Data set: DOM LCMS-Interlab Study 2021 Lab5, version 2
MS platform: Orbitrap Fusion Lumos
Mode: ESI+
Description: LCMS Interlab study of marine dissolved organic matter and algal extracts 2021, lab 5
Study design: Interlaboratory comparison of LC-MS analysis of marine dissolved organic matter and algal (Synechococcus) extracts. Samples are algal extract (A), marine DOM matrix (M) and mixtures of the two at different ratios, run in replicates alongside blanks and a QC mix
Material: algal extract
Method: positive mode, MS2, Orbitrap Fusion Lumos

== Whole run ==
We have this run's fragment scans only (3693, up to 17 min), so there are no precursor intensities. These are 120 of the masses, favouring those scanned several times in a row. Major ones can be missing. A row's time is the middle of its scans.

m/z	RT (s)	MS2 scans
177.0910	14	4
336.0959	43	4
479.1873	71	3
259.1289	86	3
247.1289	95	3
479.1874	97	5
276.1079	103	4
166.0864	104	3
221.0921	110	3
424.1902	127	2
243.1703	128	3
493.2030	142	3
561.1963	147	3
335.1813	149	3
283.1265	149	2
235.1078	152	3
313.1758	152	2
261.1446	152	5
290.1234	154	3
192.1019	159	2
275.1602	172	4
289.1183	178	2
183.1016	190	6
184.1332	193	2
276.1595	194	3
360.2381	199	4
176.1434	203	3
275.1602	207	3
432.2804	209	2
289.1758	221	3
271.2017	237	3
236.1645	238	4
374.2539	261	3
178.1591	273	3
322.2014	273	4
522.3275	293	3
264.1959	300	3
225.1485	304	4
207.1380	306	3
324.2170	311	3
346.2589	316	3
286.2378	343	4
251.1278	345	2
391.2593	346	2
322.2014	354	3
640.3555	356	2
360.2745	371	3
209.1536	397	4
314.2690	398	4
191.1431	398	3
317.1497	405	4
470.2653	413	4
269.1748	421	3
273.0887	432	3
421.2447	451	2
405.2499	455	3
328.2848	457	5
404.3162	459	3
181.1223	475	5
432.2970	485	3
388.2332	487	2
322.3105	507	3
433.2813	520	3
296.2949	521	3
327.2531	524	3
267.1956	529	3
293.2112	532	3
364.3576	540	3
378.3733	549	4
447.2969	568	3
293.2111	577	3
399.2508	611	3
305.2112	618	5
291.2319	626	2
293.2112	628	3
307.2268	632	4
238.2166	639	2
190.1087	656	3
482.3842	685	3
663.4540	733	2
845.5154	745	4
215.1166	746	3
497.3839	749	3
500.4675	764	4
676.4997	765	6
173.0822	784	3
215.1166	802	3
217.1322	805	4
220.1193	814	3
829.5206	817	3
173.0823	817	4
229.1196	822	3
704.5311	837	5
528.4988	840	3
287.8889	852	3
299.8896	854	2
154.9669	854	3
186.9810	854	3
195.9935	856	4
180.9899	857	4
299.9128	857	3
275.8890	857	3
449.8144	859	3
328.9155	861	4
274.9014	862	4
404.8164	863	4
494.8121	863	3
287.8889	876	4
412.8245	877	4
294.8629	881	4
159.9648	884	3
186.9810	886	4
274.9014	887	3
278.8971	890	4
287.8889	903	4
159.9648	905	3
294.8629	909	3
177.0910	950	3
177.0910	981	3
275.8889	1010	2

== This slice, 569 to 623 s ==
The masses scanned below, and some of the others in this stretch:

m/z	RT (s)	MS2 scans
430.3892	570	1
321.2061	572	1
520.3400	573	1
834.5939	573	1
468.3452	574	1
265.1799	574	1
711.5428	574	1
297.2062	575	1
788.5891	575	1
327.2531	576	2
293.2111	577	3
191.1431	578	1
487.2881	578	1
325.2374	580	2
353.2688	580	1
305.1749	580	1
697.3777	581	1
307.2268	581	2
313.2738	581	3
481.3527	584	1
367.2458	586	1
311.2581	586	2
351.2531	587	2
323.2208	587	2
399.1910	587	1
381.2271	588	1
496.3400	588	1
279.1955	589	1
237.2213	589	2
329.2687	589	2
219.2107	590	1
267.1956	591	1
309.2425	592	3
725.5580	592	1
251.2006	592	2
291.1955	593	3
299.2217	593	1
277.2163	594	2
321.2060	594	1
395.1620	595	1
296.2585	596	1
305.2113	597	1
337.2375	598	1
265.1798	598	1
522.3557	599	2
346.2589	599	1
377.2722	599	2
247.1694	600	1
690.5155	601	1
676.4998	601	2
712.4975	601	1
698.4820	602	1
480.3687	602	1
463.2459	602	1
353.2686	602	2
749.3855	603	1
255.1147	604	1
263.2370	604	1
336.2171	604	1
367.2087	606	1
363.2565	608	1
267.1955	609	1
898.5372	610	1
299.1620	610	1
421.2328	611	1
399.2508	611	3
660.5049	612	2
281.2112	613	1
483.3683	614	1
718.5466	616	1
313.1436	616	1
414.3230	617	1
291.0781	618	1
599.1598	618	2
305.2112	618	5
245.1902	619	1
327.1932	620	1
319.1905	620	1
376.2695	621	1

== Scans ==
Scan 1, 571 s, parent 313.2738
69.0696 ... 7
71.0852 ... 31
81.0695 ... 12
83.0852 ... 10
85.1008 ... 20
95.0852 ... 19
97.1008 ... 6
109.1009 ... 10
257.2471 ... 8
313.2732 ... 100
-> Composition C19H37O3+; not identified further. Confidence 1.00. Likely class: Glycerolipids.
Peak formulas, by exact mass:
313.2732 precursor
257.2471 C16H33O2+ (C3H4O lost)
109.1009 C8H13+
97.1008 C7H13+
95.0852 C7H11+
85.1008 C6H13+
83.0852 C6H11+
81.0695 C6H9+
71.0852 C5H11+
69.0696 C5H9+

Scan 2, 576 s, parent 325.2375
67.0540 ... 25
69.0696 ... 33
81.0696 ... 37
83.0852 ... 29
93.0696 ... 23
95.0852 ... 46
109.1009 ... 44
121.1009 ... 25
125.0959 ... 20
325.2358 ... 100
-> Composition C19H33O4+; not identified further. Confidence 1.00.
Peak formulas, by exact mass:
325.2358 precursor
125.0959 C8H13O+
121.1009 C9H13+
109.1009 C8H13+
95.0852 C7H11+
93.0696 C7H9+
83.0852 C6H11+
81.0696 C6H9+
69.0696 C5H9+
67.0540 C5H7+

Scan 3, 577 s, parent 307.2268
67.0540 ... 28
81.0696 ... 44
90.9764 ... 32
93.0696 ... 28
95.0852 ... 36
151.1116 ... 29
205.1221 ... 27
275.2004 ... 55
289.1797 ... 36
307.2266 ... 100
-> Composition C19H31O3+; not identified further. Confidence 1.00.
Peak formulas, by exact mass:
307.2266 precursor
275.2004 C18H27O2+ (CH4O lost)
205.1221 C13H17O2+
151.1116 C10H15O+
95.0852 C7H11+
93.0696 C7H9+
81.0696 C6H9+
67.0540 C5H7+

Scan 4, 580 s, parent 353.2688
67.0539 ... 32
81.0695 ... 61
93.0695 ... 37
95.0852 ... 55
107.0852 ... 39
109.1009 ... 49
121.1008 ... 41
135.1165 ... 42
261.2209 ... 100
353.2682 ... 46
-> Lipid MG 18:3 (C21H36O4, [M+H]+); chains and positions are not fixed. Confidence 0.90.
Peak formulas, by exact mass:
353.2682 precursor
261.2209 C18H29O+ (C3H8O3 lost)
135.1165 C10H15+
121.1008 C9H13+
109.1009 C8H13+
107.0852 C8H11+
95.0852 C7H11+
93.0695 C7H9+
81.0695 C6H9+
67.0539 C5H7+

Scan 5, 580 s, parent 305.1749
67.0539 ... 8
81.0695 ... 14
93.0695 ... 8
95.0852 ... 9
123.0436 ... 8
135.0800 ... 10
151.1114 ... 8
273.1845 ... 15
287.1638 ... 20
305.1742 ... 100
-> Composition C18H25O4+; not identified further. Confidence 1.00.
Peak formulas, by exact mass:
305.1742 precursor
287.1638 C18H23O3+ (H2O lost)
151.1114 C10H15O+
135.0800 C9H11O+
123.0436 C7H7O2+
95.0852 C7H11+
93.0695 C7H9+
81.0695 C6H9+
67.0539 C5H7+

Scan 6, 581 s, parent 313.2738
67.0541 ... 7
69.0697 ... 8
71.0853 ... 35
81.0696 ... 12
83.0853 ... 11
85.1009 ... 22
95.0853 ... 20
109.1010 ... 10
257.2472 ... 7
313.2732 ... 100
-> Composition C19H37O3+; not identified further. Confidence 1.00. Likely class: Glycerolipids.
Peak formulas, by exact mass:
313.2732 precursor
257.2472 C16H33O2+ (C3H4O lost)
109.1010 C8H13+
95.0853 C7H11+
85.1009 C6H13+
83.0853 C6H11+
81.0696 C6H9+
71.0853 C5H11+
69.0697 C5H9+
67.0541 C5H7+

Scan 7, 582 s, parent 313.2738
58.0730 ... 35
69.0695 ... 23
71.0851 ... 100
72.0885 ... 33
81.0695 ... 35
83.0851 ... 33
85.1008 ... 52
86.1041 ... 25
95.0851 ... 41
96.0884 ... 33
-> Composition C19H37O3+; not identified further. Confidence 1.00.
Peak formulas, by exact mass:
95.0851 C7H11+
85.1008 C6H13+
83.0851 C6H11+
81.0695 C6H9+
71.0851 C5H11+
69.0695 C5H9+

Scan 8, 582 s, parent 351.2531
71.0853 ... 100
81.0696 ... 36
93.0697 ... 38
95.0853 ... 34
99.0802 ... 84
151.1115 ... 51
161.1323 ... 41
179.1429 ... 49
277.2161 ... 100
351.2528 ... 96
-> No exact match. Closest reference: FA 18:3;O ([M+H]+ 295.2268), shifted by +56.0262 (+C3H4O). That gives C21H34O4 ([M+H]+). The formula is firmer than the structure.
Peak formulas, by exact mass:
351.2528 precursor
277.2161 C18H29O2+ (C3H6O2 lost)
179.1429 C12H19O+
161.1323 C12H17+
151.1115 C10H15O+
99.0802 C6H11O+
95.0853 C7H11+
93.0697 C7H9+
81.0696 C6H9+
71.0853 C5H11+

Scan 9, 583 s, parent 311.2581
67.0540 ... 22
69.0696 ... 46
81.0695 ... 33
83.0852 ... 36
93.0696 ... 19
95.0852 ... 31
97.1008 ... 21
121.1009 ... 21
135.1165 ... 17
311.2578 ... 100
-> Composition C19H35O3+; not identified further. Confidence 1.00. Likely class: Glycerolipids.
Peak formulas, by exact mass:
311.2578 precursor
135.1165 C10H15+
121.1009 C9H13+
97.1008 C7H13+
95.0852 C7H11+
93.0696 C7H9+
83.0852 C6H11+
81.0695 C6H9+
69.0696 C5H9+
67.0540 C5H7+

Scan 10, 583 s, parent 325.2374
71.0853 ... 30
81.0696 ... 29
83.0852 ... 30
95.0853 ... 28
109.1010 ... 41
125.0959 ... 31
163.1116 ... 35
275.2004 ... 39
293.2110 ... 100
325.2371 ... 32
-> A weak lead: FA 18:3;O2 methyl ester, C19H32O4, [M+H]+. Confidence 0.52.
Peak formulas, by exact mass:
325.2371 precursor
293.2110 C18H29O3+ (CH4O lost)
275.2004 C18H27O2+
163.1116 C11H15O+
125.0959 C8H13O+
109.1010 C8H13+
95.0853 C7H11+
83.0852 C6H11+
81.0696 C6H9+
71.0853 C5H11+

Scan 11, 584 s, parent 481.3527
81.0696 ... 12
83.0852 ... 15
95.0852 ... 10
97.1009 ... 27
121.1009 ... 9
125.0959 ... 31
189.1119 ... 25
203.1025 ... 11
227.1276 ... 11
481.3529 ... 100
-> Best ion formula, uncertain: C28H49O6+. Confidence 0.81.
Peak formulas, by exact mass:
481.3529 precursor
227.1276 C12H19O4+
189.1119 C9H17O4+
125.0959 C8H13O+
121.1009 C9H13+
97.1009 C7H13+
95.0852 C7H11+
83.0852 C6H11+
81.0696 C6H9+

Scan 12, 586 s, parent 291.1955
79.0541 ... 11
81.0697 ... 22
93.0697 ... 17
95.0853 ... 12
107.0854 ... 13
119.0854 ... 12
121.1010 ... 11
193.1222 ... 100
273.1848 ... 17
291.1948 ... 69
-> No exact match. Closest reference: FA 18:3;O ([M+H-H2O]+ 277.2162), shifted by +13.9793 (+O -H2). Ion formula C18H27O3+. The link is tentative.
Peak formulas, by exact mass:
291.1948 precursor
273.1848 C18H25O2+ (H2O lost)
193.1222 C12H17O2+ (C6H10O lost)
121.1010 C9H13+
119.0854 C9H11+
107.0854 C8H11+
95.0853 C7H11+
93.0697 C7H9+
81.0697 C6H9+
79.0541 C6H7+

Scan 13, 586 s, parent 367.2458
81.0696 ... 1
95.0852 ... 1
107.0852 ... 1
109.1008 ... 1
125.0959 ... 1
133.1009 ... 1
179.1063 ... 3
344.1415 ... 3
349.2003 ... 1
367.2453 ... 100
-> Small ions: 133.1009 C10H13+, 125.0959 C8H13O+, 109.1008 C8H13+, 107.0852 C8H11+, 95.0852 C7H11+, 81.0696 C6H9+.

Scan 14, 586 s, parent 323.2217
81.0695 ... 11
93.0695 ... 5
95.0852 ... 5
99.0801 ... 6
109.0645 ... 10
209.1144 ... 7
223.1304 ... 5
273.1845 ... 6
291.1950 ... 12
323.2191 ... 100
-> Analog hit: FA 18:3;O2 | [M+H-H2O]+ | delta +30.0106 | +CH2O. That gives C19H31O4+. The formula is firmer than the structure.
Peak formulas, by exact mass:
323.2191 precursor
109.0645 C7H9O+
99.0801 C6H11O+
95.0852 C7H11+
93.0695 C7H9+
81.0695 C6H9+

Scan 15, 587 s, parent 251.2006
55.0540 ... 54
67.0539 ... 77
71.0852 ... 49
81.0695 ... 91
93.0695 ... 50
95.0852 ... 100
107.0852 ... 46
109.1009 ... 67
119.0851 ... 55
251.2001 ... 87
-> Composition C16H27O2+; not identified further. Confidence 1.00.
Peak formulas, by exact mass:
251.2001 precursor
119.0851 C9H11+
109.1009 C8H13+
107.0852 C8H11+
95.0852 C7H11+
93.0695 C7H9+
81.0695 C6H9+
71.0852 C5H11+
67.0539 C5H7+
55.0540 C4H7+

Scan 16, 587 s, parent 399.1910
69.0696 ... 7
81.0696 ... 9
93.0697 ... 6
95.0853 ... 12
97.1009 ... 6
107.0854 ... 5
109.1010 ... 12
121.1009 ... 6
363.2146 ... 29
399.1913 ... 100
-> Losses from the precursor: HCl to 363.2146. Small ions: 121.1009 C9H13+, 109.1010 C8H13+, 107.0854 C8H11+, 97.1009 C7H13+, 95.0853 C7H11+, 93.0697 C7H9+, 81.0696 C6H9+, 69.0696 C5H9+.

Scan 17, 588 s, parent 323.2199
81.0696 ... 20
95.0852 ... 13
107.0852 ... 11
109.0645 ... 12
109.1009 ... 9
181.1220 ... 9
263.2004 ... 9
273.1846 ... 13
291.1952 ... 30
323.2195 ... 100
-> Small ions: 109.1009 C8H13+, 109.0645 C7H9O+, 107.0852 C8H11+, 95.0852 C7H11+, 81.0696 C6H9+.

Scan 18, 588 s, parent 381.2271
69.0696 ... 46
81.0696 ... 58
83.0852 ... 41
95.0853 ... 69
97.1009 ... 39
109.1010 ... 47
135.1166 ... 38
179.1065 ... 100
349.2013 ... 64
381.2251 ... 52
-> Small ions: 135.1166 C10H15+, 109.1010 C8H13+, 97.1009 C7H13+, 95.0853 C7H11+, 83.0852 C6H11+, 81.0696 C6H9+, 69.0696 C5H9+.

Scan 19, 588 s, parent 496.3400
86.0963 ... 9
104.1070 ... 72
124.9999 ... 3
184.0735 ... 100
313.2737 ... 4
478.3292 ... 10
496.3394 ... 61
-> Lipid: LPC 16:0 (C24H50NO7P, [M+H]+).
Peak formulas, by exact mass:
496.3394 precursor
478.3292 C24H49NO6P+ (H2O lost)
184.0735 C5H15NO4P+
104.1070 C5H14NO+
86.0963 C5H12N+

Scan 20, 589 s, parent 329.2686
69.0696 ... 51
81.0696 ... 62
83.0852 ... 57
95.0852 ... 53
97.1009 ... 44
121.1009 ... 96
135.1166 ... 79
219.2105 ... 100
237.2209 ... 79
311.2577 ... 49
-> Composition C19H37O4+; not identified further. Confidence 1.00. Likely class: Glycerolipids.
Peak formulas, by exact mass:
311.2577 C19H35O3+ (H2O lost)
237.2209 C16H29O+ (C3H8O3 lost)
219.2105 C16H27+
135.1166 C10H15+
121.1009 C9H13+
97.1009 C7H13+
95.0852 C7H11+
83.0852 C6H11+
81.0696 C6H9+
69.0696 C5H9+

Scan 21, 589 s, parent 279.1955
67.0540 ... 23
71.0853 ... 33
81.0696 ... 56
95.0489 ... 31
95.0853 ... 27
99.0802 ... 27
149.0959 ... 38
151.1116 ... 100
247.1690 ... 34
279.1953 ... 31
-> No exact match. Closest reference: FA 18:3;O ([M+H]+ 295.2268), shifted by -16.0313 (-CH4). Likely C17H26O3, observed as [M+H]+. The scaffold is a hypothesis.
Peak formulas, by exact mass:
279.1953 precursor
151.1116 C10H15O+
149.0959 C10H13O+
99.0802 C6H11O+
95.0853 C7H11+
95.0489 C6H7O+
81.0696 C6H9+
71.0853 C5H11+
67.0540 C5H7+

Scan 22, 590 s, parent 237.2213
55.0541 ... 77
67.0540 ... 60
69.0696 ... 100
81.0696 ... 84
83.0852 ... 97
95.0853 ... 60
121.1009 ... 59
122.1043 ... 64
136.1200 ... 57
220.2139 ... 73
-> Composition C16H29O+; not identified further. May be an in-source fragment. Confidence 1.00.
Peak formulas, by exact mass:
121.1009 C9H13+
95.0853 C7H11+
83.0852 C6H11+
81.0696 C6H9+
69.0696 C5H9+
67.0540 C5H7+
55.0541 C4H7+

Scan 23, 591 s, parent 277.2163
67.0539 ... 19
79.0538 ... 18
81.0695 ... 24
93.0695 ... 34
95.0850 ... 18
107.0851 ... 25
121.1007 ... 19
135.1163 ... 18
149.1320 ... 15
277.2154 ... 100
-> Composition C18H29O2+; not identified further. Confidence 1.00.
Peak formulas, by exact mass:
277.2154 precursor
149.1320 C11H17+
135.1163 C10H15+
121.1007 C9H13+
107.0851 C8H11+
95.0850 C7H11+
93.0695 C7H9+
81.0695 C6H9+
79.0538 C6H7+
67.0539 C5H7+

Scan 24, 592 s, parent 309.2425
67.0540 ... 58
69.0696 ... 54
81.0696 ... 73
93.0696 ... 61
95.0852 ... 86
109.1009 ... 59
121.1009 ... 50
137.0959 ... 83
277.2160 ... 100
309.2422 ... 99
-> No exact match. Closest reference: FA 18:1;O methyl ester ([M+H-H2O]+ 295.2632), shifted by +13.9793 (+O -H2). That gives C19H33O3+. Reads as CH2 oxidized to a carbonyl. Treat the relationship as a lead only.
Peak formulas, by exact mass:
309.2422 precursor
277.2160 C18H29O2+ (CH4O lost)
137.0959 C9H13O+
121.1009 C9H13+
109.1009 C8H13+
95.0852 C7H11+
93.0696 C7H9+
81.0696 C6H9+
69.0696 C5H9+
67.0540 C5H7+

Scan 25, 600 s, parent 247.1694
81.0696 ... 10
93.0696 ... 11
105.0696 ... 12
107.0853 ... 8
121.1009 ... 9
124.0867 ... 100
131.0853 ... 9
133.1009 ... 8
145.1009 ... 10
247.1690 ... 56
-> Composition C16H23O2+; not identified further.

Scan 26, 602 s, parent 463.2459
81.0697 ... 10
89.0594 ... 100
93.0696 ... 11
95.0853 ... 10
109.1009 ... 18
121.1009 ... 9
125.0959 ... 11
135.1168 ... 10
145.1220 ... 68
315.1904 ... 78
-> Likely formula C24H40O6 ([M+K]+, ion C24H40KO6+). A better scan would help confirm this. Confidence 0.84.
Peak formulas, by exact mass:
145.1220 C8H17O2+
135.1168 C10H15+
125.0959 C8H13O+
121.1009 C9H13+
109.1009 C8H13+
95.0853 C7H11+
93.0696 C7H9+
81.0697 C6H9+

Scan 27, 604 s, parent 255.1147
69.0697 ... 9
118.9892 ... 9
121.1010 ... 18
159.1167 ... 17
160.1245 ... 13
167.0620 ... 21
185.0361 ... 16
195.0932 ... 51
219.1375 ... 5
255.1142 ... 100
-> Best ion formula, uncertain: C14H20ClO2+. Confidence 0.79.
Peak formulas, by exact mass:
255.1142 precursor
219.1375 C14H19O2+ (HCl lost)
195.0932 C12H16Cl+ (C2H4O2 lost)
185.0361 C9H10ClO2+ (C5H10 lost)
167.0620 C10H12Cl+ (C4H8O2 lost)
160.1245 C12H16+•
159.1167 C12H15+ (C2H5ClO2 lost)
121.1010 C9H13+
118.9892 C4H4ClO2+
69.0697 C5H9+

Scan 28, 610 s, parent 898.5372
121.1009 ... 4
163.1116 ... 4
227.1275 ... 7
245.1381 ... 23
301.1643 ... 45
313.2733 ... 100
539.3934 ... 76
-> Likely formula C43H76O18 ([M+NH4]+, ion C43H80NO18+). Confidence 0.79.
Peak formulas, by exact mass:
539.3934 C31H55O7+
313.2733 C19H37O3+
301.1643 C15H25O6+
245.1381 C12H21O5+
227.1275 C12H19O4+

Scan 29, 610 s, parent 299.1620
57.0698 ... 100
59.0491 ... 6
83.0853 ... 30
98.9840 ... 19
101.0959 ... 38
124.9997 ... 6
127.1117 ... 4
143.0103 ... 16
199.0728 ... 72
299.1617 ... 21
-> [M+H]+, C12H27O6P, CCCCOCCOP(=O)(O)OCCOCCCC, Bis(2-butoxyethyl) hydrogen phosphate [level 2].
Peak formulas, by exact mass:
299.1617 precursor
199.0728 C6H16O5P+ from *OP(=O)(O)OCCOCCCC
143.0103 C2H8O5P+
101.0959 C6H13O+ from *CCOCCCC
98.9840 H4O4P+
83.0853 C6H11+
59.0491 C3H7O+
57.0698 C4H9+ from *CCCC

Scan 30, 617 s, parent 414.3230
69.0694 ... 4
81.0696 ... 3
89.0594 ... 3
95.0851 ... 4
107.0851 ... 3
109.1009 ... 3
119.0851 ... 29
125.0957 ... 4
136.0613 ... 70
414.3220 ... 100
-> Small ions: 136.0613 C5H6N5+, 125.0957 C8H13O+, 119.0851 C9H11+, 95.0851 C7H11+, 69.0694 C5H9+. Possible markers: 136.0613 (protonated adenine). Formula candidates: C24H40N5O+, score 0.33.

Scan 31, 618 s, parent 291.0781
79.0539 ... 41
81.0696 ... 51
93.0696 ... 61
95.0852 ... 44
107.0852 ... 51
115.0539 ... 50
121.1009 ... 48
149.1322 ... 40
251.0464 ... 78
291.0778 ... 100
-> Formula candidates: C15H16O4P+, score 0.68. If right, neutral C15H15O4P, [M+H]+. Under C15H16O4P+: assigned product ions: 251.0464 C12H12O4P+, 121.1009 C9H13+, 115.0539 C9H7+, 107.0852 C8H11+, 95.0852 C7H11+, 93.0696 C7H9+, 81.0696 C6H9+, 79.0539 C6H7+.

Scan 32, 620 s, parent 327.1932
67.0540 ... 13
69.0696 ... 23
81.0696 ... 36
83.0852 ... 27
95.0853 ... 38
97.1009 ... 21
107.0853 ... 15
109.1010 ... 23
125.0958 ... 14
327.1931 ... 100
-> Composition C19H28NaO3+; not identified further. This ion alone may not settle the call. Confidence 0.97.
Peak formulas, by exact mass:
327.1931 precursor
125.0958 C8H13O+
109.1010 C8H13+
107.0853 C8H11+
97.1009 C7H13+
95.0853 C7H11+
83.0852 C6H11+
81.0696 C6H9+
69.0696 C5H9+
67.0540 C5H7+

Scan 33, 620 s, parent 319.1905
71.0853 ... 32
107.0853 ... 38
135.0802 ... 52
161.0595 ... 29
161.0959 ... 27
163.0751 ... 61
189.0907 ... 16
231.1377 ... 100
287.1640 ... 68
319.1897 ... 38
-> Composition C19H27O4+; not identified further. Confidence 1.00.
Peak formulas, by exact mass:
319.1897 precursor
287.1640 C18H23O3+ (CH4O lost)
231.1377 C15H19O2+ (C4H8O2 lost)
189.0907 C12H13O2+
163.0751 C10H11O2+
161.0959 C11H13O+
161.0595 C10H9O2+
135.0802 C9H11O+
107.0853 C8H11+
71.0853 C5H11+

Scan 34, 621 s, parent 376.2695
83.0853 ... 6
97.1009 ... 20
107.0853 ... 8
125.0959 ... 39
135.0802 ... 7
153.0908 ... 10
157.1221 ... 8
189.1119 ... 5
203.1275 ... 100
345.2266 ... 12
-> Composition C19H38NO6+; not identified further. Confidence 1.00.
Peak formulas, by exact mass:
345.2266 C18H33O6+ (CH5N lost)
203.1275 C10H19O4+
189.1119 C9H17O4+
157.1221 C9H17O2+
153.0908 C9H13O2+
135.0802 C9H11O+
125.0959 C8H13O+
107.0853 C8H11+
97.1009 C7H13+
83.0853 C6H11+

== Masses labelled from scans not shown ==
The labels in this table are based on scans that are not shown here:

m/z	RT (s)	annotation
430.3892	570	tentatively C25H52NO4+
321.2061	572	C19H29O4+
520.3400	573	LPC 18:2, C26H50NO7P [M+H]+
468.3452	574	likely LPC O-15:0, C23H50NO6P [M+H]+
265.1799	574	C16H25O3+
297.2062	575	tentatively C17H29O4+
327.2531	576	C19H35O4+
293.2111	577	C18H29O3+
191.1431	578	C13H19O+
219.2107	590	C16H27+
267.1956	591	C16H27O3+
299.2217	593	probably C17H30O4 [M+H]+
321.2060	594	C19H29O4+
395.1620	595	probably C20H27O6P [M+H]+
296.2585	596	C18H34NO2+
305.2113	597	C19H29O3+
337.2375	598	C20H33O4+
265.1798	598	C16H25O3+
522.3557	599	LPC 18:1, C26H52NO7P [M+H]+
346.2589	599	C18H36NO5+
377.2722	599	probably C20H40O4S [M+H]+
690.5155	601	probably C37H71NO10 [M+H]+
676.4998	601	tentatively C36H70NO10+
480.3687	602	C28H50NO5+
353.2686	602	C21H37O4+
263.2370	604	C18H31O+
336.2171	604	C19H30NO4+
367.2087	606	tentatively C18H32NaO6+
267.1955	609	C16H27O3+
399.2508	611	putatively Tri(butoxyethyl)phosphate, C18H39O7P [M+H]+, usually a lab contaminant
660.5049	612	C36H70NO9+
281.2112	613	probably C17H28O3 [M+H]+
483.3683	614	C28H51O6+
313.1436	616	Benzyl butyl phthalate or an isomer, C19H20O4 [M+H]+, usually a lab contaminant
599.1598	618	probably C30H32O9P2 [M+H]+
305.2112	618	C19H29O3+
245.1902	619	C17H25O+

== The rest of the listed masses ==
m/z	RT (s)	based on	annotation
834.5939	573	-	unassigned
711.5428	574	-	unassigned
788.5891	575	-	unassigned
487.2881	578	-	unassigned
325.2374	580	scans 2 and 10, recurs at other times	tentatively FA 18:3;O2 methyl ester, C19H32O4 [M+H]+ (perhaps background, or a peak's tail)
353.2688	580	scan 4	MG 18:3, C21H36O4 [M+H]+
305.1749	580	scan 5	C18H25O4+
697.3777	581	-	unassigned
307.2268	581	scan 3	C19H31O3+
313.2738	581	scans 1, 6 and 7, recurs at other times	C19H37O3+ (perhaps background, or a peak's tail)
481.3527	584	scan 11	tentatively C28H49O6+
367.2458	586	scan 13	unassigned
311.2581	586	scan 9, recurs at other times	C19H35O3+ (perhaps background, or a peak's tail)
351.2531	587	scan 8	probably C21H34O4 [M+H]+
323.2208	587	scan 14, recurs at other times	C19H31O4+ (perhaps background, or a peak's tail)
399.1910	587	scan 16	unassigned
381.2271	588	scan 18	unassigned
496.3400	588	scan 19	LPC 16:0, C24H50NO7P [M+H]+
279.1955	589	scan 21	probably C17H26O3 [M+H]+
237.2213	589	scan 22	C16H29O+
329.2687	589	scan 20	C19H37O4+
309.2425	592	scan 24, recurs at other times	C19H33O3+ (perhaps background, or a peak's tail)
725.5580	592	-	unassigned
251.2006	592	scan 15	C16H27O2+
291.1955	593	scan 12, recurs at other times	C18H27O3+ (perhaps background, or a peak's tail)
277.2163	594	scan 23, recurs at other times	C18H29O2+ (perhaps background, or a peak's tail)
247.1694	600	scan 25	probably C16H23O2+
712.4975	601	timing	probably [M+Na]+ of the molecule that gives 690.5155 (C37H71NO10)
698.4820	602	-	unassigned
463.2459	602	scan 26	probably C24H40O6 [M+K]+
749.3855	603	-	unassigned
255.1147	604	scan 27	tentatively C14H20ClO2+
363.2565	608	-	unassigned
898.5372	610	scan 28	probably C43H76O18 [M+NH4]+
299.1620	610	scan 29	putatively Bis(2-butoxyethyl) hydrogen phosphate, C12H27O6P [M+H]+, usually a lab contaminant
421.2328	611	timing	probably [M+Na]+ of the molecule that gives 399.2508 (putatively Tri(butoxyethyl)phosphate), usually a lab contaminant
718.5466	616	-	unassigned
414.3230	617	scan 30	unassigned
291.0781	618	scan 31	unassigned
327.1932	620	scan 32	probably C19H28NaO3+
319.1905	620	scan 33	C19H27O4+
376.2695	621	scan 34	C19H38NO6+

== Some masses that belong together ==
- At 601 s, 2 masses probably come from one molecule, C37H71NO10: 690.5155 [M+H]+ and 712.4975 [M+Na]+.
- At 611 s, 2 masses probably come from one molecule, putatively Tri(butoxyethyl)phosphate (C18H39O7P), usually a lab contaminant: 399.2508 [M+H]+ and 421.2328 [M+Na]+.